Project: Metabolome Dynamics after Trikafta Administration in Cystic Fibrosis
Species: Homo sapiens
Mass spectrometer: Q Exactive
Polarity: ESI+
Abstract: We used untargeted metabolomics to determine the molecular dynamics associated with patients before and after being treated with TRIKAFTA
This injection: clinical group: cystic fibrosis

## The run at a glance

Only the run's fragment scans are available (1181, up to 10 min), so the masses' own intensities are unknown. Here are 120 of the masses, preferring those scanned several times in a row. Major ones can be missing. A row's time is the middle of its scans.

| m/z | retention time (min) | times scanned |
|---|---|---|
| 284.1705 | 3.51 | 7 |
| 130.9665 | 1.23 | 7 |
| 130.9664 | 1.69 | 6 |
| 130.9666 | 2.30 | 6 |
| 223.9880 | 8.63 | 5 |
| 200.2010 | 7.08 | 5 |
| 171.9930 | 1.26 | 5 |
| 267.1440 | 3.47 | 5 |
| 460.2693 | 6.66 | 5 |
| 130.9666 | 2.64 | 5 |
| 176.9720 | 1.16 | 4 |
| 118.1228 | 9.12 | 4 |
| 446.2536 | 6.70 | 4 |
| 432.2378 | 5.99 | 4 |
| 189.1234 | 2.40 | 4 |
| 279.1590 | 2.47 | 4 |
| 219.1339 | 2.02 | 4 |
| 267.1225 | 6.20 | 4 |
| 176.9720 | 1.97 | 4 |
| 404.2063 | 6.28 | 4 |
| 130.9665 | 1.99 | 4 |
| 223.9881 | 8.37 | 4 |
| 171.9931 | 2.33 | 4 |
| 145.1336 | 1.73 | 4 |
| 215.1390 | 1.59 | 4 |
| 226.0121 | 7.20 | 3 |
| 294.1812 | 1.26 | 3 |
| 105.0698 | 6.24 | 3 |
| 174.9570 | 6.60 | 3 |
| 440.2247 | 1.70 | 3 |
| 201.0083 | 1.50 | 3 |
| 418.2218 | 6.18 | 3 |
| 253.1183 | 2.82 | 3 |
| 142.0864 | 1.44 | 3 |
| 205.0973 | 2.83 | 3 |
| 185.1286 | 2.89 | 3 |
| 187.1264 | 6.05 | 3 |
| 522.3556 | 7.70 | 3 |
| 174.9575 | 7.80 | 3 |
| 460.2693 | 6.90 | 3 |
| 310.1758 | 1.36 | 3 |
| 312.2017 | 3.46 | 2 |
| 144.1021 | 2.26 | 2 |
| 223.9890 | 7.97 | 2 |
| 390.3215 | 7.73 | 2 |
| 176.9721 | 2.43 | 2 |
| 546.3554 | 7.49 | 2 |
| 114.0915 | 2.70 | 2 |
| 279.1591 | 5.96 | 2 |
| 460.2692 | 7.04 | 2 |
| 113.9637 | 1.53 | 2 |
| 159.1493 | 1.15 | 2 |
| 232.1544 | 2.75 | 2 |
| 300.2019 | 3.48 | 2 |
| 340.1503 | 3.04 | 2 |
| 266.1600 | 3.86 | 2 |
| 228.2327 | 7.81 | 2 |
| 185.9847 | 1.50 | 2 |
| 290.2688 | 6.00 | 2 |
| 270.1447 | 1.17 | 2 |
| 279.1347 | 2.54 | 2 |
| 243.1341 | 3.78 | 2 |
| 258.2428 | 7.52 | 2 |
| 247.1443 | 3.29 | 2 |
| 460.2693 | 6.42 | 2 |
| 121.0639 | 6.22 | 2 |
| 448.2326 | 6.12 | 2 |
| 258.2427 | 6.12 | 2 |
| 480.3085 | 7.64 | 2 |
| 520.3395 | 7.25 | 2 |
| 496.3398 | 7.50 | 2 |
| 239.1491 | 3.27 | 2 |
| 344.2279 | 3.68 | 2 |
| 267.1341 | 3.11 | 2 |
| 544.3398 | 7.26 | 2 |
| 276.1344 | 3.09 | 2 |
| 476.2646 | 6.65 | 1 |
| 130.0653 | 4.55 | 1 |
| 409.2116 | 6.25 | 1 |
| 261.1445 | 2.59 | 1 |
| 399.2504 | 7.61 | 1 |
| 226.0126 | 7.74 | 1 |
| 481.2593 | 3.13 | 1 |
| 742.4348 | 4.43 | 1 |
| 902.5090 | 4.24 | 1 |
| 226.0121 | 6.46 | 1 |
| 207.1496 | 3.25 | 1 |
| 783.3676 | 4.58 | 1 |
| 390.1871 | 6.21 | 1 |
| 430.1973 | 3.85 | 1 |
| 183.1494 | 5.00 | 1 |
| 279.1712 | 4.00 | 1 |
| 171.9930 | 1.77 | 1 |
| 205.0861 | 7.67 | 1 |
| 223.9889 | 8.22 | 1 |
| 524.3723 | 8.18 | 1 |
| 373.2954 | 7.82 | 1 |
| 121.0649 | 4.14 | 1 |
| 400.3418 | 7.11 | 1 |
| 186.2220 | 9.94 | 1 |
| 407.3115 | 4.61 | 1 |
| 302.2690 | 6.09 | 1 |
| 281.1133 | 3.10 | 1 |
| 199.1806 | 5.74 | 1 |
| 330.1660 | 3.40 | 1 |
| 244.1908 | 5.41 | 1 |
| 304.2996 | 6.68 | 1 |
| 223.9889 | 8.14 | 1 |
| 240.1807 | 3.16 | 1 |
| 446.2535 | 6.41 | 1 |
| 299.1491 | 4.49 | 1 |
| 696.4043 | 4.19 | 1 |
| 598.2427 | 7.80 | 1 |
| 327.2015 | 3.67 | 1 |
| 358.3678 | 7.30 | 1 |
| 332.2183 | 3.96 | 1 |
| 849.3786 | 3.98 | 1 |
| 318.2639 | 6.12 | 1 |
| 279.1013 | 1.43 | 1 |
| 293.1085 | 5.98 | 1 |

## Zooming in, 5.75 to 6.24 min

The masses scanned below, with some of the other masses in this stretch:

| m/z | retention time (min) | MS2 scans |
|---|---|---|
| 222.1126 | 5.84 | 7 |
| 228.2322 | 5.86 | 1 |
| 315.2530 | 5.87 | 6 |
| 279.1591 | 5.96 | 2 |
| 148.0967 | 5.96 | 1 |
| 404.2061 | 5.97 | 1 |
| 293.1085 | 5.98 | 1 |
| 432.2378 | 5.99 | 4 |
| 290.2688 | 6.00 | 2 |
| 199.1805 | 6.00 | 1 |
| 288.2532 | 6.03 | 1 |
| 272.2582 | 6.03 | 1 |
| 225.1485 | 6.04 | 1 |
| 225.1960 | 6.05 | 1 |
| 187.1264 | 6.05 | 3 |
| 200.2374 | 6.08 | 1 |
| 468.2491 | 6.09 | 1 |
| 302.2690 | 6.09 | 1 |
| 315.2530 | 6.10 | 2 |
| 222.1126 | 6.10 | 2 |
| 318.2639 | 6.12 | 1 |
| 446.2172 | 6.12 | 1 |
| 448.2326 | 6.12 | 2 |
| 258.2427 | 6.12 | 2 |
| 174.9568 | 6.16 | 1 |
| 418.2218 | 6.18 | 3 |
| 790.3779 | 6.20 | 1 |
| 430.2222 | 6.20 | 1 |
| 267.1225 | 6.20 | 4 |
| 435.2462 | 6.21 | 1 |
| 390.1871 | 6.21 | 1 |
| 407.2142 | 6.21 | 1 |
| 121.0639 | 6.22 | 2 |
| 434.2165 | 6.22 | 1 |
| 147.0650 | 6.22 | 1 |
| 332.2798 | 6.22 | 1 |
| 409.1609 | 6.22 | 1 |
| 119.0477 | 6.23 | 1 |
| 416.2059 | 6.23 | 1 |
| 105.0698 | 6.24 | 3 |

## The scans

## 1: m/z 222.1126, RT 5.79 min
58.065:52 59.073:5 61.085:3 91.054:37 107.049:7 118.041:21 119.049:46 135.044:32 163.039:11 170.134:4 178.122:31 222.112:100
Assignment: Ion formula C12H16NO3+; adduct and structure open. Confidence 1.00.
Annotated peaks: m/z 58.065 C3H8N+; m/z 91.054 C7H7+; m/z 107.049 C7H7O+; m/z 118.041 C8H6O+•; m/z 119.049 C8H7O+; m/z 135.044 C8H7O2+; m/z 163.039 C9H7O3+; m/z 178.122 C11H16NO+; m/z 222.112 C12H16NO3+ (precursor)

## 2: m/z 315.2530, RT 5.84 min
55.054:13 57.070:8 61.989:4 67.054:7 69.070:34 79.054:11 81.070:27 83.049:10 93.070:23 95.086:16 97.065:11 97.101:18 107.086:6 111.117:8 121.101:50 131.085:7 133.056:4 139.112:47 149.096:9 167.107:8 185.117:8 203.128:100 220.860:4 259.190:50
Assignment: Dibutyl sebacate, C18H34O4, [M+H]+, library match (level 2). SMILES C(CCCCCC(=O)OCCCC)CCC(=O)OCCCC.
Annotated peaks: m/z 55.054 C4H7+; m/z 57.070 C4H9+; m/z 67.054 C5H7+; m/z 69.070 C5H9+; m/z 79.054 C6H7+; m/z 81.070 C6H9+; m/z 83.049 C5H7O+; m/z 93.070 C7H9+; m/z 95.086 C7H11+; m/z 97.065 C6H9O+; m/z 97.101 C7H13+; m/z 107.086 C8H11+; m/z 111.117 C8H15+; m/z 121.101 C9H13+; m/z 131.085 C10H11+; m/z 139.112 C9H15O+; m/z 149.096 C10H13O+; m/z 167.107 C10H15O2+; m/z 185.117 C10H17O3+; m/z 203.128 C10H19O4+; m/z 259.190 C14H27O4+

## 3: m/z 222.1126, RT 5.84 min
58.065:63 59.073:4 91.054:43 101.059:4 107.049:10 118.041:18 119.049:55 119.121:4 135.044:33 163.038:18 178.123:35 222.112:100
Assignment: Ion formula C12H16NO3+; adduct and structure open. Confidence 1.00.
Annotated peaks: m/z 58.065 C3H8N+; m/z 91.054 C7H7+; m/z 101.059 C5H9O2+; m/z 107.049 C7H7O+; m/z 118.041 C8H6O+•; m/z 119.049 C8H7O+; m/z 135.044 C8H7O2+; m/z 163.038 C9H7O3+; m/z 178.123 C11H16NO+; m/z 222.112 C12H16NO3+ (precursor)

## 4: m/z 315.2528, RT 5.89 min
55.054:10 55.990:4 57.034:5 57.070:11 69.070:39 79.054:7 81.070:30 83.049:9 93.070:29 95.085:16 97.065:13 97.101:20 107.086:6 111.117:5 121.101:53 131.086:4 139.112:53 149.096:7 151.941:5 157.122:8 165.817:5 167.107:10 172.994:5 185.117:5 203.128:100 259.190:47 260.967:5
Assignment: Dibutyl sebacate, C18H34O4, [M+H]+, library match (level 2). SMILES C(=O)(CCCCCCCCC(=O)OCCCC)OCCCC.
Annotated peaks: m/z 55.054 C4H7+; m/z 57.034 C3H5O+; m/z 57.070 C4H9+; m/z 69.070 C5H9+; m/z 79.054 C6H7+; m/z 81.070 C6H9+; m/z 83.049 C5H7O+; m/z 93.070 C7H9+; m/z 95.085 C7H11+; m/z 97.065 C6H9O+; m/z 97.101 C7H13+; m/z 107.086 C8H11+; m/z 111.117 C8H15+; m/z 121.101 C9H13+; m/z 131.086 C10H11+; m/z 139.112 C9H15O+; m/z 149.096 C10H13O+; m/z 157.122 C9H17O2+; m/z 167.107 C10H15O2+; m/z 185.117 C10H17O3+; m/z 203.128 C10H19O4+; m/z 259.190 C14H27O4+

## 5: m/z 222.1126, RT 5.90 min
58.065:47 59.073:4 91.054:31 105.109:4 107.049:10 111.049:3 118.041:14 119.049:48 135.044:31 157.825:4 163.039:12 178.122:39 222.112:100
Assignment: Ion formula C12H16NO3+; adduct and structure open. Confidence 1.00.
Annotated peaks: m/z 58.065 C3H8N+; m/z 91.054 C7H7+; m/z 107.049 C7H7O+; m/z 118.041 C8H6O+•; m/z 119.049 C8H7O+; m/z 135.044 C8H7O2+; m/z 163.039 C9H7O3+; m/z 178.122 C11H16NO+; m/z 222.112 C12H16NO3+ (precursor)

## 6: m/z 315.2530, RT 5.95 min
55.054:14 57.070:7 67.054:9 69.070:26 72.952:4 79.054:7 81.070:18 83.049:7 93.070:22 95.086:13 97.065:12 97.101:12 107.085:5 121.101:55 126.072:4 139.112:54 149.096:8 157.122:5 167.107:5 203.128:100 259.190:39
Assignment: C18H34O4, seen as [M+H]+. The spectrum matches Dibutyl sebacate, CCCCOC(=O)CCCCCCCCC(=O)OCCCC (MSI level 2).
Annotated peaks: m/z 55.054 C4H7+; m/z 57.070 C4H9+; m/z 67.054 C5H7+; m/z 69.070 C5H9+; m/z 79.054 C6H7+; m/z 81.070 C6H9+; m/z 83.049 C5H7O+; m/z 93.070 C7H9+; m/z 95.086 C7H11+; m/z 97.065 C6H9O+; m/z 97.101 C7H13+; m/z 107.085 C8H11+; m/z 121.101 C9H13+; m/z 139.112 C9H15O+; m/z 149.096 C10H13O+; m/z 157.122 C9H17O2+; m/z 167.107 C10H15O2+; m/z 203.128 C10H19O4+; m/z 259.190 C14H27O4+

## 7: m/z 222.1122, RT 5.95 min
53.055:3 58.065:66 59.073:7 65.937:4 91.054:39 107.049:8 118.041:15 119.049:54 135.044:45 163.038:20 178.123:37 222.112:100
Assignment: Ion formula C12H16NO3+; adduct and structure open. Confidence 1.00.
Annotated peaks: m/z 58.065 C3H8N+; m/z 91.054 C7H7+; m/z 107.049 C7H7O+; m/z 118.041 C8H6O+•; m/z 119.049 C8H7O+; m/z 135.044 C8H7O2+; m/z 163.038 C9H7O3+; m/z 178.123 C11H16NO+; m/z 222.112 C12H16NO3+ (precursor)

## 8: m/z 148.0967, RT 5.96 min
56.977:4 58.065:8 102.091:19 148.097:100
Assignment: Ion formula C6H14NO3+; adduct and structure open. Confidence 1.00.
Annotated peaks: m/z 58.065 C3H8N+; m/z 102.091 C5H12NO+; m/z 148.097 C6H14NO3+ (precursor)

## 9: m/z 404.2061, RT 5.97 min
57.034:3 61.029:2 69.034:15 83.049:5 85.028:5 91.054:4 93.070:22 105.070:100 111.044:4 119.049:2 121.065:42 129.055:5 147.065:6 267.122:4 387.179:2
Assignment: Likely formula C22H26O6 ([M+NH4]+, ion C22H30NO6+). Confidence 0.97.
Possible structures for C22H26O6 [M+NH4]+ (probability): Cc1ccc(C2OC3COC(c4ccc(C)cc4)OC3C(C(O)CO)O2)cc1 47%; Cc1ccc(C2OCC(C(O)C(O)C3COC(c4ccc(C)cc4)O3)O2)cc1 9%; Cc1ccccc1C1OC2COC(c3ccccc3C)OC2C(C(O)CO)O1 4%; Cc1ccc(C2OCC(C3OC(c4ccc(C)cc4)OC3C(O)CO)O2)cc1 3%; other 37%
Annotated peaks: m/z 69.034 C4H5O+; m/z 83.049 C5H7O+; m/z 85.028 C4H5O2+; m/z 93.070 C7H9+; m/z 105.070 C8H9+; m/z 121.065 C8H9O+; m/z 129.055 C6H9O3+; m/z 147.065 C6H11O4+; m/z 267.122 C14H19O5+

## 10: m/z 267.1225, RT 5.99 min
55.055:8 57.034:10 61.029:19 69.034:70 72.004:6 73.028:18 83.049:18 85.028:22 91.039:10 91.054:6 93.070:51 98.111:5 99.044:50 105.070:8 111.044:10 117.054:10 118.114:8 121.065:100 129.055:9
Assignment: Ion formula C14H19O5+; adduct and structure open. Confidence 1.00.
Possible structures for C14H20O6 [M+H-H2O]+ (probability): Cc1ccc(C2OC(CO)C(O)C(C(O)CO)O2)cc1 6%; Cc1ccc(C2OCC(O)C(C(O)C(O)CO)O2)cc1 6%; other 88%
Annotated peaks: m/z 55.055 C4H7+; m/z 57.034 C3H5O+; m/z 61.029 C2H5O2+; m/z 69.034 C4H5O+; m/z 73.028 C3H5O2+; m/z 83.049 C5H7O+; m/z 85.028 C4H5O2+; m/z 91.039 C3H7O3+; m/z 91.054 C7H7+; m/z 93.070 C7H9+; m/z 99.044 C5H7O2+; m/z 105.070 C8H9+; m/z 111.044 C6H7O2+; m/z 117.054 C5H9O3+; m/z 121.065 C8H9O+; m/z 129.055 C6H9O3+

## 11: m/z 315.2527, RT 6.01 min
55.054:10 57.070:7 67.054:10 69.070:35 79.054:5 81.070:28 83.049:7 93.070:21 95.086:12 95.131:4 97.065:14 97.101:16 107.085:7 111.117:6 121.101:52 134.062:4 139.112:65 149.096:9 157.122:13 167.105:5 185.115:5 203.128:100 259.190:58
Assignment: Level 2: Dibutyl sebacate | C18H34O4 | [M+H]+ | CCCCOC(=O)CCCCCCCCC(=O)OCCCC.
Annotated peaks: m/z 55.054 C4H7+; m/z 57.070 C4H9+; m/z 67.054 C5H7+; m/z 69.070 C5H9+; m/z 79.054 C6H7+; m/z 81.070 C6H9+; m/z 83.049 C5H7O+; m/z 93.070 C7H9+; m/z 95.086 C7H11+; m/z 97.065 C6H9O+; m/z 97.101 C7H13+; m/z 107.085 C8H11+; m/z 111.117 C8H15+; m/z 121.101 C9H13+; m/z 139.112 C9H15O+; m/z 149.096 C10H13O+; m/z 157.122 C9H17O2+; m/z 203.128 C10H19O4+; m/z 259.190 C14H27O4+

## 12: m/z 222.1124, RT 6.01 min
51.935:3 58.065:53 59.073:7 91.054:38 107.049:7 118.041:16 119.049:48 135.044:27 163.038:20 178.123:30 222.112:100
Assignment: Ion formula C12H16NO3+; adduct and structure open. Confidence 1.00.
Annotated peaks: m/z 58.065 C3H8N+; m/z 91.054 C7H7+; m/z 107.049 C7H7O+; m/z 118.041 C8H6O+•; m/z 119.049 C8H7O+; m/z 135.044 C8H7O2+; m/z 163.038 C9H7O3+; m/z 178.123 C11H16NO+; m/z 222.112 C12H16NO3+ (precursor)

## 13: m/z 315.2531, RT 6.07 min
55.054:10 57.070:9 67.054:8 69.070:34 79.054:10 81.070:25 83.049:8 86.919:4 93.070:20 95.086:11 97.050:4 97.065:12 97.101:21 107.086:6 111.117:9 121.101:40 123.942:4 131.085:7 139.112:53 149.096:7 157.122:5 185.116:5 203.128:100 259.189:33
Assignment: Level 2: Dibutyl sebacate | C18H34O4 | [M+H]+ | C(CCC)OC(=O)CCCCCCCCC(=O)OCCCC.
Annotated peaks: m/z 55.054 C4H7+; m/z 57.070 C4H9+; m/z 67.054 C5H7+; m/z 69.070 C5H9+; m/z 79.054 C6H7+; m/z 81.070 C6H9+; m/z 83.049 C5H7O+; m/z 93.070 C7H9+; m/z 95.086 C7H11+; m/z 97.065 C6H9O+; m/z 97.101 C7H13+; m/z 107.086 C8H11+; m/z 111.117 C8H15+; m/z 121.101 C9H13+; m/z 131.085 C10H11+; m/z 139.112 C9H15O+; m/z 149.096 C10H13O+; m/z 157.122 C9H17O2+; m/z 185.116 C10H17O3+; m/z 203.128 C10H19O4+; m/z 259.189 C14H27O4+

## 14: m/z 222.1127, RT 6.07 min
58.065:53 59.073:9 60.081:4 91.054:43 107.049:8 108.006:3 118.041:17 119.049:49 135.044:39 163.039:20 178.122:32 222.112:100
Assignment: Ion formula C12H16NO3+; adduct and structure open. Confidence 1.00.
Annotated peaks: m/z 58.065 C3H8N+; m/z 60.081 C3H10N+; m/z 91.054 C7H7+; m/z 107.049 C7H7O+; m/z 118.041 C8H6O+•; m/z 119.049 C8H7O+; m/z 135.044 C8H7O2+; m/z 163.039 C9H7O3+; m/z 178.122 C11H16NO+; m/z 222.112 C12H16NO3+ (precursor)

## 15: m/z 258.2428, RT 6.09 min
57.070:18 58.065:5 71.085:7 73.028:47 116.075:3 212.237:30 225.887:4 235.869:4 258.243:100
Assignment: Likely formula C15H31NO2 ([M+H]+, ion C15H32NO2+). Confidence 0.85.
Annotated peaks: m/z 57.070 C4H9+; m/z 58.065 C3H8N+; m/z 71.085 C5H11+; m/z 73.028 C3H5O2+; m/z 212.237 C14H30N+; m/z 258.243 C15H32NO2+ (precursor)

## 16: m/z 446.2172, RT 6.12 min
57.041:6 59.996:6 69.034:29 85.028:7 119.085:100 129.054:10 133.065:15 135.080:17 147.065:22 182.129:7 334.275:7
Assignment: Candidate ion formulas, none certain: C24H32NO7+ 0.77. If right, neutral C24H28O7, [M+NH4]+. If C24H32NO7+: assigned ions: 147.065 C6H11O4+, 135.080 C9H11O+, 133.065 C9H9O+, 129.054 C6H9O3+, 119.085 C9H11+, 85.028 C4H5O2+, 69.034 C4H5O+.

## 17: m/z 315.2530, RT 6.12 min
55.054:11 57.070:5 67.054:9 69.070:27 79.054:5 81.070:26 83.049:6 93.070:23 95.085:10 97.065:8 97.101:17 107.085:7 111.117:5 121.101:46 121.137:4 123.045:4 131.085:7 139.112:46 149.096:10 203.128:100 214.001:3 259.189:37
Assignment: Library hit: Dibutyl sebacate; C18H34O4; [M+H]+; CCCCOC(=O)CCCCCCCCC(=O)OCCCC.
Annotated peaks: m/z 55.054 C4H7+; m/z 57.070 C4H9+; m/z 67.054 C5H7+; m/z 69.070 C5H9+; m/z 79.054 C6H7+; m/z 81.070 C6H9+; m/z 83.049 C5H7O+; m/z 93.070 C7H9+; m/z 95.085 C7H11+; m/z 97.065 C6H9O+; m/z 97.101 C7H13+; m/z 107.085 C8H11+; m/z 111.117 C8H15+; m/z 121.101 C9H13+; m/z 131.085 C10H11+; m/z 139.112 C9H15O+; m/z 149.096 C10H13O+; m/z 203.128 C10H19O4+; m/z 259.189 C14H27O4+

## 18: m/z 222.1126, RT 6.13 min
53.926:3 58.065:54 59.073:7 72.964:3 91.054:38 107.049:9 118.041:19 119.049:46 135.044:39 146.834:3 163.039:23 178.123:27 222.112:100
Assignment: Ion formula C12H16NO3+; adduct and structure open. Confidence 1.00.
Annotated peaks: m/z 58.065 C3H8N+; m/z 91.054 C7H7+; m/z 107.049 C7H7O+; m/z 118.041 C8H6O+•; m/z 119.049 C8H7O+; m/z 135.044 C8H7O2+; m/z 163.039 C9H7O3+; m/z 178.123 C11H16NO+; m/z 222.112 C12H16NO3+ (precursor)

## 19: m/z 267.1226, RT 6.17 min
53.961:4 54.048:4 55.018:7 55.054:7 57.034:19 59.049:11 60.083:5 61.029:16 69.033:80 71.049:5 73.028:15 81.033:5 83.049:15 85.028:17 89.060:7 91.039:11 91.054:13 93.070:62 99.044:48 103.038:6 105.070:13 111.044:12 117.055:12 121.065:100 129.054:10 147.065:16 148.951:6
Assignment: Ion formula C14H19O5+; adduct and structure open. Confidence 1.00.
Possible structures for C14H20O6 [M+H-H2O]+ (probability): Cc1ccc(C2OC(CO)C(O)C(C(O)CO)O2)cc1 6%; Cc1ccc(C2OCC(O)C(C(O)C(O)CO)O2)cc1 6%; other 88%
Annotated peaks: m/z 55.018 C3H3O+; m/z 55.054 C4H7+; m/z 57.034 C3H5O+; m/z 59.049 C3H7O+; m/z 61.029 C2H5O2+; m/z 69.033 C4H5O+; m/z 71.049 C4H7O+; m/z 73.028 C3H5O2+; m/z 81.033 C5H5O+; m/z 83.049 C5H7O+; m/z 85.028 C4H5O2+; m/z 89.060 C4H9O2+; m/z 91.039 C3H7O3+; m/z 91.054 C7H7+; m/z 93.070 C7H9+; m/z 99.044 C5H7O2+; m/z 103.038 C4H7O3+; m/z 105.070 C8H9+; m/z 111.044 C6H7O2+; m/z 117.055 C5H9O3+; m/z 121.065 C8H9O+; m/z 129.054 C6H9O3+; m/z 147.065 C6H11O4+

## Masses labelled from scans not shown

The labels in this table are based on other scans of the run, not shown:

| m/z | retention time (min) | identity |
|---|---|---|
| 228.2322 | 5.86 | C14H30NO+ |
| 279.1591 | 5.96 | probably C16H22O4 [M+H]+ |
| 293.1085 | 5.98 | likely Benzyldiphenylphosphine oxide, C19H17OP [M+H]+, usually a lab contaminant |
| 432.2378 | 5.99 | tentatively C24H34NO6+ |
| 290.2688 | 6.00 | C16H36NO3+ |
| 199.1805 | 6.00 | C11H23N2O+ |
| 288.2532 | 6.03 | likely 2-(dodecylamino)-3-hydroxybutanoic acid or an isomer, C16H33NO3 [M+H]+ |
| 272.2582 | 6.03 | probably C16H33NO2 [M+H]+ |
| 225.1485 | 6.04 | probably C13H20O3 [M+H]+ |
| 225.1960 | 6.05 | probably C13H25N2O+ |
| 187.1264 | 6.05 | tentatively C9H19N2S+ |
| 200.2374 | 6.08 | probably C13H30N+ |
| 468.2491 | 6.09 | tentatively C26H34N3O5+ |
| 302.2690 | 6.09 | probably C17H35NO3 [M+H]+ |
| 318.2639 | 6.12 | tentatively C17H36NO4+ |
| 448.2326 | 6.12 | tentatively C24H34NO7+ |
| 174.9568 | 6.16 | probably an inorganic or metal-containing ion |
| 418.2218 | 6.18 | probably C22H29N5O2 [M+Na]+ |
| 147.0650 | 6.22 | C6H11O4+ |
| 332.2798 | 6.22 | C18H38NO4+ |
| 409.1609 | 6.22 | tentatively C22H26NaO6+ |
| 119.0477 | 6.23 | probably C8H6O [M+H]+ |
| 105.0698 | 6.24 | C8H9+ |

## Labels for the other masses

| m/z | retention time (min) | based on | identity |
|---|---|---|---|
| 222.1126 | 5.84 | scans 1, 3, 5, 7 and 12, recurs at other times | C12H16NO3+ (perhaps background, or a peak's tail) |
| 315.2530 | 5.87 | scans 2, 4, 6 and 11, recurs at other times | putatively Dibutyl sebacate, C18H34O4 [M+H]+, usually a lab contaminant (perhaps background, or a peak's tail) |
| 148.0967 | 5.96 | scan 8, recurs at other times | C6H14NO3+ (perhaps background, or a peak's tail) |
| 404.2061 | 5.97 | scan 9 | probably C22H26O6 [M+NH4]+ |
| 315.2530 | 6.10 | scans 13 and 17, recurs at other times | putatively Dibutyl sebacate, C18H34O4 [M+H]+, usually a lab contaminant (perhaps background, or a peak's tail) |
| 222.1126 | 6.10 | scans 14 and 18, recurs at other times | C12H16NO3+ (perhaps background, or a peak's tail) |
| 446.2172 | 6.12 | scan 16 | unknown |
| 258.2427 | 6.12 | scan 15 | probably C15H31NO2 [M+H]+ |
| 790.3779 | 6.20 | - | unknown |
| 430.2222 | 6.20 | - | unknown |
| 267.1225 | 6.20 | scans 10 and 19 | C14H19O5+ |
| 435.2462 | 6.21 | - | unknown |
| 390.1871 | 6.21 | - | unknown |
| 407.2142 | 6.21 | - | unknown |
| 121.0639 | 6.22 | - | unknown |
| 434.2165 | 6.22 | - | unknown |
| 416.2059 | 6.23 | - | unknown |